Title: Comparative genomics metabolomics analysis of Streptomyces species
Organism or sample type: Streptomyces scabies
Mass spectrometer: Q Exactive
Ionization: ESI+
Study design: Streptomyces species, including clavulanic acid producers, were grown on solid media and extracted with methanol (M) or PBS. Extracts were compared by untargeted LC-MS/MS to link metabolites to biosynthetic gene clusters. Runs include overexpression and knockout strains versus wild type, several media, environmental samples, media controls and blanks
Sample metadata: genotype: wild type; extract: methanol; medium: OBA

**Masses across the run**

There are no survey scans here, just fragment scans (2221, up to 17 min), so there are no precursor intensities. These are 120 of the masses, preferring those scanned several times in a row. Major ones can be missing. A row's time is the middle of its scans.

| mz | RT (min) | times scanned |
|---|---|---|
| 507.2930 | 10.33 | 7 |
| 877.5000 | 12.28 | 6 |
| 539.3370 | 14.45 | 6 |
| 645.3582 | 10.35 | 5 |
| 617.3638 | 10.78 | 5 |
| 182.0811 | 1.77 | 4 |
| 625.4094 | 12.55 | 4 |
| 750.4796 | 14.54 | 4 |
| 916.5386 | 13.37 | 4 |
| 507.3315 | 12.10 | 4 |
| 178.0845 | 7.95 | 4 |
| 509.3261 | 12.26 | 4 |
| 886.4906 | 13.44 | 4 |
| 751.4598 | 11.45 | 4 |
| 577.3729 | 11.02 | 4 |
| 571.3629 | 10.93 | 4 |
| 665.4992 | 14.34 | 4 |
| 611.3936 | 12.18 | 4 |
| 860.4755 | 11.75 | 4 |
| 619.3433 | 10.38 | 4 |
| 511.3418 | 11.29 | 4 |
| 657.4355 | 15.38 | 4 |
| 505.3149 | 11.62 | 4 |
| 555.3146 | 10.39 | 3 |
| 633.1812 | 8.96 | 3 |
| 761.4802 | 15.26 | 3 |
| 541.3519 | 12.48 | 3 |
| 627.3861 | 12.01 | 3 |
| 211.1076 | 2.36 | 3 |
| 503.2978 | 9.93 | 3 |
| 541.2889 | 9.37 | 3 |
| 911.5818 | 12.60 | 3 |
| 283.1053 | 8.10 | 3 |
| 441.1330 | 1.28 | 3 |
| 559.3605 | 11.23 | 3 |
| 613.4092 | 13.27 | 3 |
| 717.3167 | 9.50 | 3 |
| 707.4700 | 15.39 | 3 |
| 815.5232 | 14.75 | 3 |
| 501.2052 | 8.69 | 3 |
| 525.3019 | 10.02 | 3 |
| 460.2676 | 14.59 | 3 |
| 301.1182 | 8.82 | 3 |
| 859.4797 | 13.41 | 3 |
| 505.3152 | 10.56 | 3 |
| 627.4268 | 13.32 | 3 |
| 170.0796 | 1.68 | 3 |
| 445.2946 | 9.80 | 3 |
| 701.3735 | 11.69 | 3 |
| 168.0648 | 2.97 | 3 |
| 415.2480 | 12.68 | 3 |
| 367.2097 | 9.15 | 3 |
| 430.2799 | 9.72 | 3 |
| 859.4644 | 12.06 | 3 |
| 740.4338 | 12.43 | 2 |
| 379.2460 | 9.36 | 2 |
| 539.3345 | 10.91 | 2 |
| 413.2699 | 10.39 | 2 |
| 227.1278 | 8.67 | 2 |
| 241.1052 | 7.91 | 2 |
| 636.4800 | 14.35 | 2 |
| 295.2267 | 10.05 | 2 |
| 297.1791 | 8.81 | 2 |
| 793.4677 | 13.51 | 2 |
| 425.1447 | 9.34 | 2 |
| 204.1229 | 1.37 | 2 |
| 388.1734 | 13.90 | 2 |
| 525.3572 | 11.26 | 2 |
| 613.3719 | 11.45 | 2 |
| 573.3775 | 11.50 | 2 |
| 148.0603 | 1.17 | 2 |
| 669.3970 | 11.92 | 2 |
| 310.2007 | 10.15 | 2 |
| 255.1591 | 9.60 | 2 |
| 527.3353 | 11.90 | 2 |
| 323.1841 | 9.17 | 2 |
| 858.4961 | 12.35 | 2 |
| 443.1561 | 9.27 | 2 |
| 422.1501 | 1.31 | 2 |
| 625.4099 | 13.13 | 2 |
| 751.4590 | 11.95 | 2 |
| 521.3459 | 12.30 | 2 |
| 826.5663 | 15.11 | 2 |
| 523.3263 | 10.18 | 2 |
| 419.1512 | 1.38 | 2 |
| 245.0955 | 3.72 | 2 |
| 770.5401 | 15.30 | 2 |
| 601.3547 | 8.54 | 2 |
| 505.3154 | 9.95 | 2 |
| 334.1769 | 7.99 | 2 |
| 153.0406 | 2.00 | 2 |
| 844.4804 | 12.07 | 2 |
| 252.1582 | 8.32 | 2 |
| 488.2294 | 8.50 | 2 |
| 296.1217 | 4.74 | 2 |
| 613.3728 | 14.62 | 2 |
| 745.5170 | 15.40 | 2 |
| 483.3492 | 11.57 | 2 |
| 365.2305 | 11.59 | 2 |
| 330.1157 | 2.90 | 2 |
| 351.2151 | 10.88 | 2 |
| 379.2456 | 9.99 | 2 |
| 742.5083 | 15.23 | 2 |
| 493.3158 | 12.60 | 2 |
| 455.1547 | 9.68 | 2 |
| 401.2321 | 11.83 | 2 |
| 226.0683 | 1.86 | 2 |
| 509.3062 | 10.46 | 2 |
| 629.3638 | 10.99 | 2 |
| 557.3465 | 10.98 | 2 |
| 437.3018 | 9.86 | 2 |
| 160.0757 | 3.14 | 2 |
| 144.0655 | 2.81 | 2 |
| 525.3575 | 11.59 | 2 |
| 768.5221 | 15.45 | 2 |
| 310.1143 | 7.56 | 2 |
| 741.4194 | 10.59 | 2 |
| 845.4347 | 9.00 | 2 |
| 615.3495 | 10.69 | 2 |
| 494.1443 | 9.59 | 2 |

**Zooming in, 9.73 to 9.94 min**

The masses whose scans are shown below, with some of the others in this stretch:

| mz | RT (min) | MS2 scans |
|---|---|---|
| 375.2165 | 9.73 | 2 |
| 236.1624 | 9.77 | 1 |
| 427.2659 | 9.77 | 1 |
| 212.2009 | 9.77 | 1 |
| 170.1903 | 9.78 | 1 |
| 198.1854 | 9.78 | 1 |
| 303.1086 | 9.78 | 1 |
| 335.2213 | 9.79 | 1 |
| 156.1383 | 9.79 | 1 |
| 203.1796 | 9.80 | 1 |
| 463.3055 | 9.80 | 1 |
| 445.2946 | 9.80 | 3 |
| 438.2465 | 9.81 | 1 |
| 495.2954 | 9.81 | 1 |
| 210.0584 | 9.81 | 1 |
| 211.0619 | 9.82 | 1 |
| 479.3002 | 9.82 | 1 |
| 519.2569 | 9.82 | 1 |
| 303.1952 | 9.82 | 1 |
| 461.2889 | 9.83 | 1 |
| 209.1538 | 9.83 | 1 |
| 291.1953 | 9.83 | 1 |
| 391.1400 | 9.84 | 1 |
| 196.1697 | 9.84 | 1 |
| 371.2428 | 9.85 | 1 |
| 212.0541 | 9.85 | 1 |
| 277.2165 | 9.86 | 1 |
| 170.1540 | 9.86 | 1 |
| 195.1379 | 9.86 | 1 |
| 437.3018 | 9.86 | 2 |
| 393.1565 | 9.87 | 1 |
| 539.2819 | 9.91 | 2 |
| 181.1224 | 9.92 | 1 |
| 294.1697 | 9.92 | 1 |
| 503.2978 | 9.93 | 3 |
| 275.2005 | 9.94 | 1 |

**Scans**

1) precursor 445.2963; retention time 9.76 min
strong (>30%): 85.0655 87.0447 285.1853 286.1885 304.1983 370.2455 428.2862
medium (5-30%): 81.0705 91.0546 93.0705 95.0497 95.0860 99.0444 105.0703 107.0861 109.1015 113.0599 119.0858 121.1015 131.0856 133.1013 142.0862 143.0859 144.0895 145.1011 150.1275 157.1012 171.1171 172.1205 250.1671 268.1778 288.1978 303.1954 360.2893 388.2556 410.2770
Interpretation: Best ion formula, uncertain: C27H41O5+. This scan alone may not settle the call.
Peaks:
81.0705 = C6H9+
85.0655 = C5H9O+
87.0447 = C4H7O2+
91.0546 = C7H7+
93.0705 = C7H9+
95.0497 = C6H7O+
95.0860 = C7H11+
99.0444 = C5H7O2+
105.0703 = C8H9+
107.0861 = C8H11+
109.1015 = C8H13+
113.0599 = C6H9O2+
119.0858 = C9H11+
121.1015 = C9H13+
131.0856 = C10H11+
133.1013 = C10H13+
143.0859 = C11H11+
145.1011 = C11H13+
157.1012 = C12H13+
171.1171 = C13H15+
285.1853 = C19H25O2+
303.1954 = C19H27O3+

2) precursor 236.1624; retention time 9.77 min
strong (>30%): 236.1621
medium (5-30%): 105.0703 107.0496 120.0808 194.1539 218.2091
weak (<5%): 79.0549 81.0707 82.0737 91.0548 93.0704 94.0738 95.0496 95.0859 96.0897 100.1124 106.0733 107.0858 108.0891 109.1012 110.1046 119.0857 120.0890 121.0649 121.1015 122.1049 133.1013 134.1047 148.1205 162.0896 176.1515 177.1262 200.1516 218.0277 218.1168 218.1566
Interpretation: Small ions: 109.1012 C8H13+, 100.1124 C6H14N+, 95.0859 C7H11+. No confident formula. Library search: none.

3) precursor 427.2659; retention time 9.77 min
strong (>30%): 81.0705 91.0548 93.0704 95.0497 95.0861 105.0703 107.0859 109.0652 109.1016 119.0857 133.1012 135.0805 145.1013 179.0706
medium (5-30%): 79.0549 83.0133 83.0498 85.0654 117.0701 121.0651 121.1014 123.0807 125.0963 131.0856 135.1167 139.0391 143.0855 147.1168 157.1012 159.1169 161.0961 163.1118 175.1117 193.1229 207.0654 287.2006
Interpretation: Small ions: 163.1118 C11H15O+, 161.0961 C11H13O+, 159.1169 C12H15+, 157.1012 C12H13+, 147.1168 C11H15+, 145.1013 C11H13+, 143.0855 C11H11+, 139.0391 C7H7O3+, 135.1167 C10H15+, 135.0805 C9H11O+, 133.1012 C10H13+, 131.0856 C10H11+, 125.0963 C8H13O+, 123.0807 C8H11O+, 121.1014 C9H13+, 121.0651 C8H9O+, 119.0857 C9H11+, 117.0701 C9H9+, 109.1016 C8H13+, 109.0652 C7H9O+, 107.0859 C8H11+, 105.0703 C8H9+, 95.0861 C7H11+, 95.0497 C6H7O+, 93.0704 C7H9+, 91.0548 C7H7+, 83.0133 C4H3O2+, 81.0705 C6H9+. No confident formula. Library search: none.

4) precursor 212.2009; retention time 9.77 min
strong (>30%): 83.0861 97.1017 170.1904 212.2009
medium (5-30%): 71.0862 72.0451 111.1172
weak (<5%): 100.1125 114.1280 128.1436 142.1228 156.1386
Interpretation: The ion is C13H26NO+.
Peaks:
71.0862 = C5H11+
72.0451 = C3H6NO+
83.0861 = C6H11+
97.1017 = C7H13+
111.1172 = C8H15+
114.1280 = C7H16N+
170.1904 = C11H24N+
212.2009 = precursor

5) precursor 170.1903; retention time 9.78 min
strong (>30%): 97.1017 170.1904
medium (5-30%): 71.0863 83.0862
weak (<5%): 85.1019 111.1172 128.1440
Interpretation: The ion is C11H24N+.
Peaks:
71.0863 = C5H11+
83.0862 = C6H11+
85.1019 = C6H13+
97.1017 = C7H13+
111.1172 = C8H15+
128.1440 = C8H18N+
170.1904 = precursor

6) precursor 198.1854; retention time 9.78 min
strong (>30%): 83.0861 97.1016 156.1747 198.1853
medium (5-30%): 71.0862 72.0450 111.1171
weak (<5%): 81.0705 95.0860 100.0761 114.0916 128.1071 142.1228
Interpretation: Ion C12H24NO+, likely [M+H]+ of C12H23NO; structure open.
Peaks:
71.0862 = C5H11+
72.0450 = C3H6NO+
83.0861 = C6H11+
97.1016 = C7H13+
111.1171 = C8H15+
156.1747 = C10H22N+
198.1853 = precursor

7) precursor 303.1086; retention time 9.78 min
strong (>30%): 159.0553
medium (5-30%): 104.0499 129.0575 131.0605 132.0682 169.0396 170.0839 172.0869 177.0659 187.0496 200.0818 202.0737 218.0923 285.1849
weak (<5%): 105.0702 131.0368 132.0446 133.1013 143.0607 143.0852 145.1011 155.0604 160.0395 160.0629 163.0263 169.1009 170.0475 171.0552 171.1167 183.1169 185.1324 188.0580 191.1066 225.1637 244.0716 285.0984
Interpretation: Ion C14H15N4O4+, likely [M+H]+ of C14H14N4O4; structure open.
Peaks:
104.0499 = C7H6N+
129.0575 = C9H7N+•
131.0605 = C8H7N2+
159.0553 = C9H7N2O+
160.0395 = C9H6NO2+
172.0869 = C10H10N3+
177.0659 = C9H9N2O2+
187.0496 = C10H7N2O2+
200.0818 = C11H10N3O+
218.0923 = C11H12N3O2+

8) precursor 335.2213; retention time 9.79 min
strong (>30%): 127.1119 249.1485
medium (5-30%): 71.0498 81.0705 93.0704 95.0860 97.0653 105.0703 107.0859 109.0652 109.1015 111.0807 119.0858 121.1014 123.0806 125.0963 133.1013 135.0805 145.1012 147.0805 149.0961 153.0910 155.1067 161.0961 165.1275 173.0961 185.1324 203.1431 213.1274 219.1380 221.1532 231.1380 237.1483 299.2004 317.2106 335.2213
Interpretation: The ion is C20H31O4+.
Peaks:
71.0498 = C4H7O+
81.0705 = C6H9+
93.0704 = C7H9+
95.0860 = C7H11+
97.0653 = C6H9O+
105.0703 = C8H9+
107.0859 = C8H11+
109.0652 = C7H9O+
109.1015 = C8H13+
111.0807 = C7H11O+
119.0858 = C9H11+
121.1014 = C9H13+
123.0806 = C8H11O+
125.0963 = C8H13O+
127.1119 = C8H15O+
133.1013 = C10H13+
135.0805 = C9H11O+
145.1012 = C11H13+
147.0805 = C10H11O+
149.0961 = C10H13O+
153.0910 = C9H13O2+
155.1067 = C9H15O2+
161.0961 = C11H13O+
165.1275 = C11H17O+
173.0961 = C12H13O+
185.1324 = C14H17+
203.1431 = C14H19O+
219.1380 = C14H19O2+
221.1532 = C14H21O2+
231.1380 = C15H19O2+
237.1483 = C14H21O3+
249.1485 = C15H21O3+
299.2004 = C20H27O2+
335.2213 = precursor

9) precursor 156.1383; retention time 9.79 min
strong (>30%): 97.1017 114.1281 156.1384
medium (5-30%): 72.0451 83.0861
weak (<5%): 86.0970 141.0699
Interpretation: Ion C9H18NO+, likely [M+H]+ of C9H17NO; structure open.
Peaks:
72.0451 = C3H6NO+
83.0861 = C6H11+
97.1017 = C7H13+
114.1281 = C7H16N+
156.1384 = precursor
Ranked candidates for C9H17NO [M+H]+:
CCC=CCCCNC(C)=O (in silico), p=0.17
not listed, p=0.83

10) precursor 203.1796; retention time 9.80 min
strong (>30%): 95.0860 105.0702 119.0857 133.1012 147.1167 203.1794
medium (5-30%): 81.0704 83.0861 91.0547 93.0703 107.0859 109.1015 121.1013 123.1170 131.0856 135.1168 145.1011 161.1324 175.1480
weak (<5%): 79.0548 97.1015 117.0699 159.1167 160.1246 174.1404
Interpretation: The ion is C15H23+.
Peaks:
79.0548 = C6H7+
81.0704 = C6H9+
83.0861 = C6H11+
91.0547 = C7H7+
93.0703 = C7H9+
95.0860 = C7H11+
105.0702 = C8H9+
107.0859 = C8H11+
109.1015 = C8H13+
119.0857 = C9H11+
121.1013 = C9H13+
123.1170 = C9H15+
131.0856 = C10H11+
133.1012 = C10H13+
135.1168 = C10H15+
145.1011 = C11H13+
147.1167 = C11H15+
159.1167 = C12H15+
161.1324 = C12H17+
175.1480 = C13H19+
203.1794 = precursor

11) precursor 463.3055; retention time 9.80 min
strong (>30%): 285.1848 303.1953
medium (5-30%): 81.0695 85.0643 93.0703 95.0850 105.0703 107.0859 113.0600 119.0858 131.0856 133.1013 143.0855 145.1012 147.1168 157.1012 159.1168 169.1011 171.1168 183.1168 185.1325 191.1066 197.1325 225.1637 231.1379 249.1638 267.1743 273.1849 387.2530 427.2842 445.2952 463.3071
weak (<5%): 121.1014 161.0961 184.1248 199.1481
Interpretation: The ion is C27H43O6+.
Peaks:
81.0695 = C6H9+
85.0643 = C5H9O+
93.0703 = C7H9+
95.0850 = C7H11+
105.0703 = C8H9+
107.0859 = C8H11+
113.0600 = C6H9O2+
119.0858 = C9H11+
121.1014 = C9H13+
131.0856 = C10H11+
133.1013 = C10H13+
143.0855 = C11H11+
145.1012 = C11H13+
147.1168 = C11H15+
157.1012 = C12H13+
159.1168 = C12H15+
161.0961 = C11H13O+
169.1011 = C13H13+
171.1168 = C13H15+
183.1168 = C14H15+
185.1325 = C14H17+
191.1066 = C12H15O2+
197.1325 = C15H17+
199.1481 = C15H19+
225.1637 = C17H21+
231.1379 = C15H19O2+
249.1638 = C19H21+
273.1849 = C18H25O2+
285.1848 = C19H25O2+
303.1953 = C19H27O3+
387.2530 = C24H35O4+
427.2842 = C27H39O4+
445.2952 = C27H41O5+
463.3071 = precursor

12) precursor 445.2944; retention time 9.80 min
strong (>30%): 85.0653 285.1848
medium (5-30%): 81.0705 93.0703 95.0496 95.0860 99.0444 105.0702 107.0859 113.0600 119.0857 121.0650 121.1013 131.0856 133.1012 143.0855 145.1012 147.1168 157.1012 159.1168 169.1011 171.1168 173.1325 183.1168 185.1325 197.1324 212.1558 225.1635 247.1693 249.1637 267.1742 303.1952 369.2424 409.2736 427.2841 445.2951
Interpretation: The ion is C27H41O5+.
Peaks:
81.0705 = C6H9+
85.0653 = C5H9O+
93.0703 = C7H9+
95.0496 = C6H7O+
95.0860 = C7H11+
99.0444 = C5H7O2+
105.0702 = C8H9+
107.0859 = C8H11+
113.0600 = C6H9O2+
119.0857 = C9H11+
121.0650 = C8H9O+
121.1013 = C9H13+
131.0856 = C10H11+
133.1012 = C10H13+
143.0855 = C11H11+
145.1012 = C11H13+
147.1168 = C11H15+
157.1012 = C12H13+
159.1168 = C12H15+
169.1011 = C13H13+
171.1168 = C13H15+
173.1325 = C13H17+
183.1168 = C14H15+
185.1325 = C14H17+
197.1324 = C15H17+
225.1635 = C17H21+
247.1693 = C16H23O2+
267.1742 = C19H23O+
285.1848 = C19H25O2+
303.1952 = C19H27O3+
369.2424 = C24H33O3+
409.2736 = C27H37O3+
427.2841 = C27H39O4+
445.2951 = precursor

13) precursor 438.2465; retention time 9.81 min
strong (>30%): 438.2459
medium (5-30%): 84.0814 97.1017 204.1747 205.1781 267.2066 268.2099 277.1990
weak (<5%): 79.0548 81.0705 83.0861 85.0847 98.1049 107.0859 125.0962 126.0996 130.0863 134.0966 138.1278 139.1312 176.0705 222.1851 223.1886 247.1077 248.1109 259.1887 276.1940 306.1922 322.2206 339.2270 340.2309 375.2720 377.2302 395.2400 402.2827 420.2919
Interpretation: Precursor loses C6H10O5 to 276.1940. Small ions: 138.1278 C9H16N+, 134.0966 C9H12N+, 130.0863 C6H12NO2+, 125.0962 C8H13O+, 107.0859 C8H11+, 97.1017 C7H13+, 84.0814 C5H10N+, 83.0861 C6H11+, 79.0548 C6H7+. No confident formula. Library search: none.

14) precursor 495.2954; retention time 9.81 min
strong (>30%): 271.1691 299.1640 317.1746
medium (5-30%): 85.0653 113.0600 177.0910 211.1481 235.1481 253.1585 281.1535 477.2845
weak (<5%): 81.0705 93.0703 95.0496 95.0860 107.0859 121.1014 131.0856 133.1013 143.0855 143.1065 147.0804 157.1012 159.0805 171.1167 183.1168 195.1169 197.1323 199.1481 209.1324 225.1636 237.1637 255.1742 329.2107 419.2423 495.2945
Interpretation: The ion is C27H43O8+.
Peaks:
85.0653 = C5H9O+
113.0600 = C6H9O2+
143.0855 = C11H11+
177.0910 = C11H13O2+
195.1169 = C15H15+
197.1323 = C15H17+
209.1324 = C16H17+
211.1481 = C16H19+
235.1481 = C18H19+
253.1585 = C18H21O+
271.1691 = C18H23O2+
317.1746 = C19H25O4+
477.2845 = C27H41O7+
495.2945 = precursor

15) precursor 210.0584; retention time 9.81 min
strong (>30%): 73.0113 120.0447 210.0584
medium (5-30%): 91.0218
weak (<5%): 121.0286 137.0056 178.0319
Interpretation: Neutral formula C10H11NO2S ([M+H]+); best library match Aerugine, SMILES c1cccc(O)c1C1=NC(CO)CS1.
Peaks:
73.0113 = C3H5S+
91.0218 = C3H7OS+
120.0447 = C7H6NO+
121.0286 = C7H5O2+
137.0056 = C7H5OS+
178.0319 = C9H8NOS+
210.0584 = precursor

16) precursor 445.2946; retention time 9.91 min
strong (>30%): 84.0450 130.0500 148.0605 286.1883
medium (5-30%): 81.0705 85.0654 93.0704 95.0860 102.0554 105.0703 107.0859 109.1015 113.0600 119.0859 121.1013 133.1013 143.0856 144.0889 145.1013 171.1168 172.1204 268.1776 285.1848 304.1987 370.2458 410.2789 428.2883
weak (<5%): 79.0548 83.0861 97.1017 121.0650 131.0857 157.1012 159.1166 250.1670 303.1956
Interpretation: The ion is C27H41O5+. This scan alone may not settle the call. Much of the strong signal is not assigned to this ion.

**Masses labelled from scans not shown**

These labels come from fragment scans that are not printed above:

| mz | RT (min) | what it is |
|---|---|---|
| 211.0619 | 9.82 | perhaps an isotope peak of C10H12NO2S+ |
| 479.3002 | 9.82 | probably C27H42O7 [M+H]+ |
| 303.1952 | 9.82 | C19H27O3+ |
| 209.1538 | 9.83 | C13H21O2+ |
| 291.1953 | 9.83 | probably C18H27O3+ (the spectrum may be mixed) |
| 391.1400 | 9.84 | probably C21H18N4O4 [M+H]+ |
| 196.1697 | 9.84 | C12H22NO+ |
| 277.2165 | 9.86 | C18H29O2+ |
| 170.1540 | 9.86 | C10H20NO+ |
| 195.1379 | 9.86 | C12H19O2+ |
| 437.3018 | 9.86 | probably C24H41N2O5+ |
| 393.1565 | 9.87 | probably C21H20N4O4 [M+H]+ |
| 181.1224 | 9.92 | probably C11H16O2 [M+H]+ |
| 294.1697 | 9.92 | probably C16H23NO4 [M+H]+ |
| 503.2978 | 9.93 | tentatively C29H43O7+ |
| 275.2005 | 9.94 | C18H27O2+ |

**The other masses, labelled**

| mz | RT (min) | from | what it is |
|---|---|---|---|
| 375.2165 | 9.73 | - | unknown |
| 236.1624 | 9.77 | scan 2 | unknown |
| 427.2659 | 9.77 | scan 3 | unknown |
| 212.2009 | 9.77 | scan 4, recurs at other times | C13H26NO+ (perhaps background, or a peak's tail) |
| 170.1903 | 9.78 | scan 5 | C11H24N+ |
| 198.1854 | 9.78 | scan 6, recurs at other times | probably C12H23NO [M+H]+ (perhaps background, or a peak's tail) |
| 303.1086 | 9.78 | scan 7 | probably C14H14N4O4 [M+H]+ |
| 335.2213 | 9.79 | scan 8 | C20H31O4+ |
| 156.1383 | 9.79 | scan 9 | probably C9H17NO [M+H]+ |
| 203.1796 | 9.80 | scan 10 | C15H23+ |
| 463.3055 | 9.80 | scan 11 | C27H43O6+ |
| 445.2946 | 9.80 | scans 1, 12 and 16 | tentatively C27H41O5+ |
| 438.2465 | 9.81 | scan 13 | unknown |
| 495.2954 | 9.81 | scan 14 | C27H43O8+ |
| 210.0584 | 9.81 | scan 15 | putatively Aerugine, C10H11NO2S [M+H]+ |
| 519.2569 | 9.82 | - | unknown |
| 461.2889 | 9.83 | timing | probably [M+H-H2O]+ of the molecule that gives 479.3002 (C27H42O7) |
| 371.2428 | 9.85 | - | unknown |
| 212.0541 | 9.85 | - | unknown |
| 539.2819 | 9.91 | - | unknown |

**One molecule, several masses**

- At 9.82 min, 2 masses probably come from one molecule, C27H42O7: 479.3002 [M+H]+ and 461.2889 [M+H-H2O]+.